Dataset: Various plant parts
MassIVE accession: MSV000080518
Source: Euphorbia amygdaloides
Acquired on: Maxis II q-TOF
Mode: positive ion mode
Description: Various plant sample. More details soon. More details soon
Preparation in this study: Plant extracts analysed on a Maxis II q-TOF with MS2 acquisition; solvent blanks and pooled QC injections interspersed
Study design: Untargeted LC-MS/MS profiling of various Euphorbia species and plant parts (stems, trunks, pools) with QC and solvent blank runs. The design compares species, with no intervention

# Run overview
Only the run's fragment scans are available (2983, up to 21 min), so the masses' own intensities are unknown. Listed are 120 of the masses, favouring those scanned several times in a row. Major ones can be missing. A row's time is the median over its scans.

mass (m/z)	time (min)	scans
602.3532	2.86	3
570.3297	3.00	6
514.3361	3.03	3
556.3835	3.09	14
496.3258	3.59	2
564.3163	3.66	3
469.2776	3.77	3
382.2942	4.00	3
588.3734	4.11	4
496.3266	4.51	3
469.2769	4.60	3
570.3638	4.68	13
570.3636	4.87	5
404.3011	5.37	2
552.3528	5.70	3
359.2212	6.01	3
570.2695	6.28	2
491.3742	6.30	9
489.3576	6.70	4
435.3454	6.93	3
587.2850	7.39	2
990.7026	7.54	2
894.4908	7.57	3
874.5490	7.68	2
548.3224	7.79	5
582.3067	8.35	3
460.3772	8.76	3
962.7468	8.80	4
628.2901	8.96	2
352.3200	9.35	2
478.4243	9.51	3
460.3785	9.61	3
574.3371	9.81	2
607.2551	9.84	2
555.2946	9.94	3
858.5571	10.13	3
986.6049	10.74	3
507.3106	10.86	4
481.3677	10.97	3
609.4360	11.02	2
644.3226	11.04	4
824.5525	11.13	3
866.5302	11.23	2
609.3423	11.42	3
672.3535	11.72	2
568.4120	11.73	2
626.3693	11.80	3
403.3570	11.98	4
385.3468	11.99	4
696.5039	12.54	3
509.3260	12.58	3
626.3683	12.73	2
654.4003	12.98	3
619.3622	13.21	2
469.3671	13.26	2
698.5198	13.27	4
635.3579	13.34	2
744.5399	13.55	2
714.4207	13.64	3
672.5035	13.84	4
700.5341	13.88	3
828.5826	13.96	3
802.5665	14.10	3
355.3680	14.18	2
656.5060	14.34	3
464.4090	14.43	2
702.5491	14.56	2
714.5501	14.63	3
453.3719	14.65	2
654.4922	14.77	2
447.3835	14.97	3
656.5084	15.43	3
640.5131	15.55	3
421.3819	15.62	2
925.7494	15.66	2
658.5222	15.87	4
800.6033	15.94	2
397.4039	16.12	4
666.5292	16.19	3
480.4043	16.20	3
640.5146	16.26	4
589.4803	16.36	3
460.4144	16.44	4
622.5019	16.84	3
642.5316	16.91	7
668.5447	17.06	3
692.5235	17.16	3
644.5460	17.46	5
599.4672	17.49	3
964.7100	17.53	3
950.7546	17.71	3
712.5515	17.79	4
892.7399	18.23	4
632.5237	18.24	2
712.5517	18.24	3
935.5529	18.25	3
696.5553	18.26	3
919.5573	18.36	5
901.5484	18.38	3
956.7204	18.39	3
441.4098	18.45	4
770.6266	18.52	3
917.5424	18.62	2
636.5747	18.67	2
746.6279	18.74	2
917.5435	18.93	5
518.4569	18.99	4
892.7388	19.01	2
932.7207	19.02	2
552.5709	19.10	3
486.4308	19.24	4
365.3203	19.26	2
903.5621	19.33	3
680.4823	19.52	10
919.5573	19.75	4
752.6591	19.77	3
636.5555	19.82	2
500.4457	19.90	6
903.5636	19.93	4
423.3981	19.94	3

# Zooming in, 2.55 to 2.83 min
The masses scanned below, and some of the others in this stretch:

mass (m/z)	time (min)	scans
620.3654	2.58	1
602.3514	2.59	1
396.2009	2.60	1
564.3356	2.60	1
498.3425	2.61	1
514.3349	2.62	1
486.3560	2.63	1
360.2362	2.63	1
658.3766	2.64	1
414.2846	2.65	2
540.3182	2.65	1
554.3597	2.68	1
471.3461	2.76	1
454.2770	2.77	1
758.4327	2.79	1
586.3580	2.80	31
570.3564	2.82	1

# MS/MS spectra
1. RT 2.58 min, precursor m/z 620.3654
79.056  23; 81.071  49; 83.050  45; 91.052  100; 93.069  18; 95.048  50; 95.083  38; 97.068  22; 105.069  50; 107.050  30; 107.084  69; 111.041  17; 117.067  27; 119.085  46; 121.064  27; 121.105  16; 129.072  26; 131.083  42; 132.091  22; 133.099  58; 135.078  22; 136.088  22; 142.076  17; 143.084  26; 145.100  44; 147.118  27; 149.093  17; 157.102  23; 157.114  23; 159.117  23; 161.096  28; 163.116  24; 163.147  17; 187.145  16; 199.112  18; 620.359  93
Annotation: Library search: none. Formula: undetermined. Small ions: 163.147 C12H19+, 145.100 C11H13+, 143.084 C11H11+, 121.064 C8H9O+, 119.085 C9H11+, 107.084 C8H11+, 105.069 C8H9+, 93.069 C7H9+.

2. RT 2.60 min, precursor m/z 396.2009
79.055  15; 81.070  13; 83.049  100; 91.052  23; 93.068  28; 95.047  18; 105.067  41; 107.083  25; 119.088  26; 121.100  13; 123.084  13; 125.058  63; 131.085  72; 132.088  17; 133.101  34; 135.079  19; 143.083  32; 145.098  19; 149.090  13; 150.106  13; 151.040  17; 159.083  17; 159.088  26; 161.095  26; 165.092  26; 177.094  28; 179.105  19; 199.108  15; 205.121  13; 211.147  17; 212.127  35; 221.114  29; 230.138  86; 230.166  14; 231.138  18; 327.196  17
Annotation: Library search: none. Formula: undetermined. Small ions: 131.085 C10H11+, 83.049 C5H7O+.

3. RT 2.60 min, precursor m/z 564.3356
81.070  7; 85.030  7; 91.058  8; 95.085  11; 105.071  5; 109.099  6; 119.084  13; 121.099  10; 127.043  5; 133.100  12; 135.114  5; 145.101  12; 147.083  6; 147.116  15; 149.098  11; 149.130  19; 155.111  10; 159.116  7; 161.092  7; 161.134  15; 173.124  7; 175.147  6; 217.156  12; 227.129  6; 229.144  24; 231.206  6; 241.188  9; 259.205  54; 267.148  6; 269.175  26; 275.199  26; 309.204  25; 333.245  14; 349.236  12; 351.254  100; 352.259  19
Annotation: Ion formula C27H50NO11+; adduct and structure open.
Peak formulas, by exact mass:
  81.070 = C6H9+
  95.085 = C7H11+
  145.101 = C11H13+
  147.116 = C11H15+
  159.116 = C12H15+
  175.147 = C13H19+
  229.144 = C15H19NO+•
  259.205 = C18H27O+
  269.175 = C18H23NO+•
  275.199 = C18H27O2+
  309.204 = C18H29O4+
  351.254 = C24H33NO+•

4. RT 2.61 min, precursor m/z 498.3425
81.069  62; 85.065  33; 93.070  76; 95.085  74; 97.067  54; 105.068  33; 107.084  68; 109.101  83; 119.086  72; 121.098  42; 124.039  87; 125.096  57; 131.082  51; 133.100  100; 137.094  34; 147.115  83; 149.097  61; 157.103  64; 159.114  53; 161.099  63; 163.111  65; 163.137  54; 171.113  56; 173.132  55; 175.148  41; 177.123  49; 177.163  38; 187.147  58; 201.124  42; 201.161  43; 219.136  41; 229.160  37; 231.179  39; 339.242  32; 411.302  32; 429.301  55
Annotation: Ion formula probably C27H48NO7+.
Peak formulas, by exact mass:
  81.069 = C6H9+
  85.065 = C5H9O+
  93.070 = C7H9+
  95.085 = C7H11+
  105.068 = C8H9+
  107.084 = C8H11+
  109.101 = C8H13+
  119.086 = C9H11+
  124.039 = C6H6NO2+
  125.096 = C8H13O+
  147.115 = C11H15+
  163.111 = C11H15O+
  173.132 = C13H17+
  175.148 = C13H19+
  177.163 = C13H21+
  187.147 = C14H19+
  219.136 = C14H19O2+

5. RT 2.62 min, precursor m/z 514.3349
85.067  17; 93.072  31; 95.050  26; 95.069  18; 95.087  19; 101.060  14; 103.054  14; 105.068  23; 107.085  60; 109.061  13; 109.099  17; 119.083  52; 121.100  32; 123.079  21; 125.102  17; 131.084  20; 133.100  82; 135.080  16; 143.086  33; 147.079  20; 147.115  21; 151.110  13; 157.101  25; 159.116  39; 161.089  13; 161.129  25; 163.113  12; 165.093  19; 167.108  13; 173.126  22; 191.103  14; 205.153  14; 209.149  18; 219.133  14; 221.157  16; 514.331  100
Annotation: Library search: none. Formula: undetermined. Small ions: 159.116 C12H15+, 157.101 C12H13+, 147.115 C11H15+, 135.080 C9H11O+, 107.085 C8H11+, 103.054 C8H7+, 101.060 C5H9O2+.

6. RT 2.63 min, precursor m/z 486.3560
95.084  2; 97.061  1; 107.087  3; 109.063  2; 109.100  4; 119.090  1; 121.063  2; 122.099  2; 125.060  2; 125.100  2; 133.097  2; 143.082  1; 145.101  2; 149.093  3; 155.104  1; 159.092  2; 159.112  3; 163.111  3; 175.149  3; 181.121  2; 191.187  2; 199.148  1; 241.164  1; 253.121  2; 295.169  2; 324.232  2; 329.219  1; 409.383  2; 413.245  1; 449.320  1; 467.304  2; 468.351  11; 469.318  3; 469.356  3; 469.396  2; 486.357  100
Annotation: Ion formula probably C30H48NO4+.

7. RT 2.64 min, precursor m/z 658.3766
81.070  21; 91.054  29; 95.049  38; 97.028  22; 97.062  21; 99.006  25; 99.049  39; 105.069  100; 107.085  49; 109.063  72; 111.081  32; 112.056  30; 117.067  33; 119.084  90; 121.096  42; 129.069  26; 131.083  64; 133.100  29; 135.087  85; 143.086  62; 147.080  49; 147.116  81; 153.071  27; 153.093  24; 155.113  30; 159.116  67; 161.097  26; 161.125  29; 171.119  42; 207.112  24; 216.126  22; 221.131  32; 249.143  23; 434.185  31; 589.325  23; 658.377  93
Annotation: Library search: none. Formula: undetermined. Small ions: 159.116 C12H15+, 147.116 C11H15+, 129.069 C10H9+, 107.085 C8H11+, 105.069 C8H9+, 99.006 C4H3O3+, 97.028 C5H5O2+, 95.049 C6H7O+, 91.054 C7H7+, 81.070 C6H9+.

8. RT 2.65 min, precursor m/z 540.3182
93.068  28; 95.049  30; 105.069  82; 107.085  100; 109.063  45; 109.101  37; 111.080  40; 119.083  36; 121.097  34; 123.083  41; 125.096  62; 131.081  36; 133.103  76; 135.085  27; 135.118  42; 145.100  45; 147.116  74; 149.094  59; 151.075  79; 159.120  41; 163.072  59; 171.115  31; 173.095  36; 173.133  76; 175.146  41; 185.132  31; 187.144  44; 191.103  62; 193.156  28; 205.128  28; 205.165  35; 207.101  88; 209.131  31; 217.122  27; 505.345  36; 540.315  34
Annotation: Ion formula probably C28H46NO9+. A better scan would help confirm this.

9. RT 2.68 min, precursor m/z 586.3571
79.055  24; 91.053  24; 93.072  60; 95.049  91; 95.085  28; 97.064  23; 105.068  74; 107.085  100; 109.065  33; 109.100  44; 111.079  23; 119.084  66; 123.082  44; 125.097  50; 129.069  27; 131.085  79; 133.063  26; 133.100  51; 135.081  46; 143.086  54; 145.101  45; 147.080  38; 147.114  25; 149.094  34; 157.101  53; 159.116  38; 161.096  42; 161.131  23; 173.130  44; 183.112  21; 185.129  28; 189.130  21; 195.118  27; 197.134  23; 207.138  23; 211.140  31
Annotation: Ion C30H52NO10+, likely [M+NH4]+ of C30H48O10; structure open.

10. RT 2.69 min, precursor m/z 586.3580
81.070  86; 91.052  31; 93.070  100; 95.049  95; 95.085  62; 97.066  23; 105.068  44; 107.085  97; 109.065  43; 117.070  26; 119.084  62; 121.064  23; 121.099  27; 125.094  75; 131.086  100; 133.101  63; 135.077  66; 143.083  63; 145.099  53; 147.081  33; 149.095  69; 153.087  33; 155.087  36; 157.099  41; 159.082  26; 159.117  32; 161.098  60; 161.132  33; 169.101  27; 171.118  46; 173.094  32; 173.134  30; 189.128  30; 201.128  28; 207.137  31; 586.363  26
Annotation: Ion formula C30H52NO10+; adduct and structure open. A better scan would help confirm this.

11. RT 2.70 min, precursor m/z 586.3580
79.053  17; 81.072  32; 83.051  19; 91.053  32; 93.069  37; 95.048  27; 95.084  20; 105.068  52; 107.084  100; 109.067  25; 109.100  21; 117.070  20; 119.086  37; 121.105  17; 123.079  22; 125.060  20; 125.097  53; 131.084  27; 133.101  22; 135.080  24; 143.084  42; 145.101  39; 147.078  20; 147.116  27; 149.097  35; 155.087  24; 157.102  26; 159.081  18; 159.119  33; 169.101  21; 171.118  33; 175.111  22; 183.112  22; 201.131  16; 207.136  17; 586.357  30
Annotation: Ion formula C30H52NO10+; adduct and structure open. A better scan would help confirm this.

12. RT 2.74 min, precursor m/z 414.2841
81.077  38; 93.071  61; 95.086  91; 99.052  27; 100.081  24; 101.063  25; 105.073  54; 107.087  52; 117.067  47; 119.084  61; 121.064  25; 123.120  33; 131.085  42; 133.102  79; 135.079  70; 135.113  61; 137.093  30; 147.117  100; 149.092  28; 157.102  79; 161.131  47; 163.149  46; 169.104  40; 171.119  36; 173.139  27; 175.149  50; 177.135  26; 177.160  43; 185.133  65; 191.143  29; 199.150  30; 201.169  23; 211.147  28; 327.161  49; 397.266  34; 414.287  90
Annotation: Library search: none. Formula: undetermined. Small ions: 131.085 C10H11+, 119.084 C9H11+.

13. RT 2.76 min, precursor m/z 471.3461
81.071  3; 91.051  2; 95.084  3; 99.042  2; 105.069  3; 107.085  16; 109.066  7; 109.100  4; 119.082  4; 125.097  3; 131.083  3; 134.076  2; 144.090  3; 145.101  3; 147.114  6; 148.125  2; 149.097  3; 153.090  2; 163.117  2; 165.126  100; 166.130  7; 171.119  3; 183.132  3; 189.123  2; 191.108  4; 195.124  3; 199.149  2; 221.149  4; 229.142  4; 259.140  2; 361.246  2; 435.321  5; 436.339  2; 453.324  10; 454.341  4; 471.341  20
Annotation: Ion C30H47O4+, likely [M+H]+ of C30H46O4; structure open.
Peak formulas, by exact mass:
  107.085 = C8H11+
  109.100 = C8H13+
  165.126 = C11H17O+
  471.341 = C30H47O4+ (precursor)

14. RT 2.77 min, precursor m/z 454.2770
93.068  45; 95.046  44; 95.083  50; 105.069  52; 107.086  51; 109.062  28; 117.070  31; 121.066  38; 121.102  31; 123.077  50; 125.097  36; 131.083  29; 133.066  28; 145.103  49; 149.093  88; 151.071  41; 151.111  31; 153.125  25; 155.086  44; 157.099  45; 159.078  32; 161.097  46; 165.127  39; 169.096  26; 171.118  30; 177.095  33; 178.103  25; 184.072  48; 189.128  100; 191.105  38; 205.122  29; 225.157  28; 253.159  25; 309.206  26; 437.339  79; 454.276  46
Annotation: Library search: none. Formula: undetermined. Small ions: 165.127 C11H17O+, 117.070 C9H9+, 105.069 C8H9+.

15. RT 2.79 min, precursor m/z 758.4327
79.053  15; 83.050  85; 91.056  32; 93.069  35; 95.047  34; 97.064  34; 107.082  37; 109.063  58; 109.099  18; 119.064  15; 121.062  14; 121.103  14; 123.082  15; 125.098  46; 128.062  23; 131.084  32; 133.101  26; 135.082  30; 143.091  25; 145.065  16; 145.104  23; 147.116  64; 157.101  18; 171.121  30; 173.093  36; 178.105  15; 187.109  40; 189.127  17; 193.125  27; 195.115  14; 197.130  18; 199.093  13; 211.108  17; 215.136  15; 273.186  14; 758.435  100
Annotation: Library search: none. Formula: undetermined. Small ions: 157.101 C12H13+, 147.116 C11H15+, 131.084 C10H11+, 93.069 C7H9+.

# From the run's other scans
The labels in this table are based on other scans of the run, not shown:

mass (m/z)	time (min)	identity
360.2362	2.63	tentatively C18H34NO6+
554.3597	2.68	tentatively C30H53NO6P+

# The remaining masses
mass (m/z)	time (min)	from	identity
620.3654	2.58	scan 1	not assigned
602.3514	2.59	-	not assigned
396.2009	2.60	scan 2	not assigned
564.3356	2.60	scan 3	C27H50NO11+
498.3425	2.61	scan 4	tentatively C27H48NO7+
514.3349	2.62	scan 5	not assigned
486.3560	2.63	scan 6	tentatively C30H48NO4+
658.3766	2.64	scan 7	not assigned
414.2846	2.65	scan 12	not assigned
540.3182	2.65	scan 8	tentatively C28H46NO9+
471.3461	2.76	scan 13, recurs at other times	probably C30H46O4 [M+H]+ (perhaps background, or a peak's tail)
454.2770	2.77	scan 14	not assigned
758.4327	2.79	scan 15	not assigned
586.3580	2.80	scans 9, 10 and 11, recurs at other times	probably C30H48O10 [M+NH4]+ (perhaps background, or a peak's tail)
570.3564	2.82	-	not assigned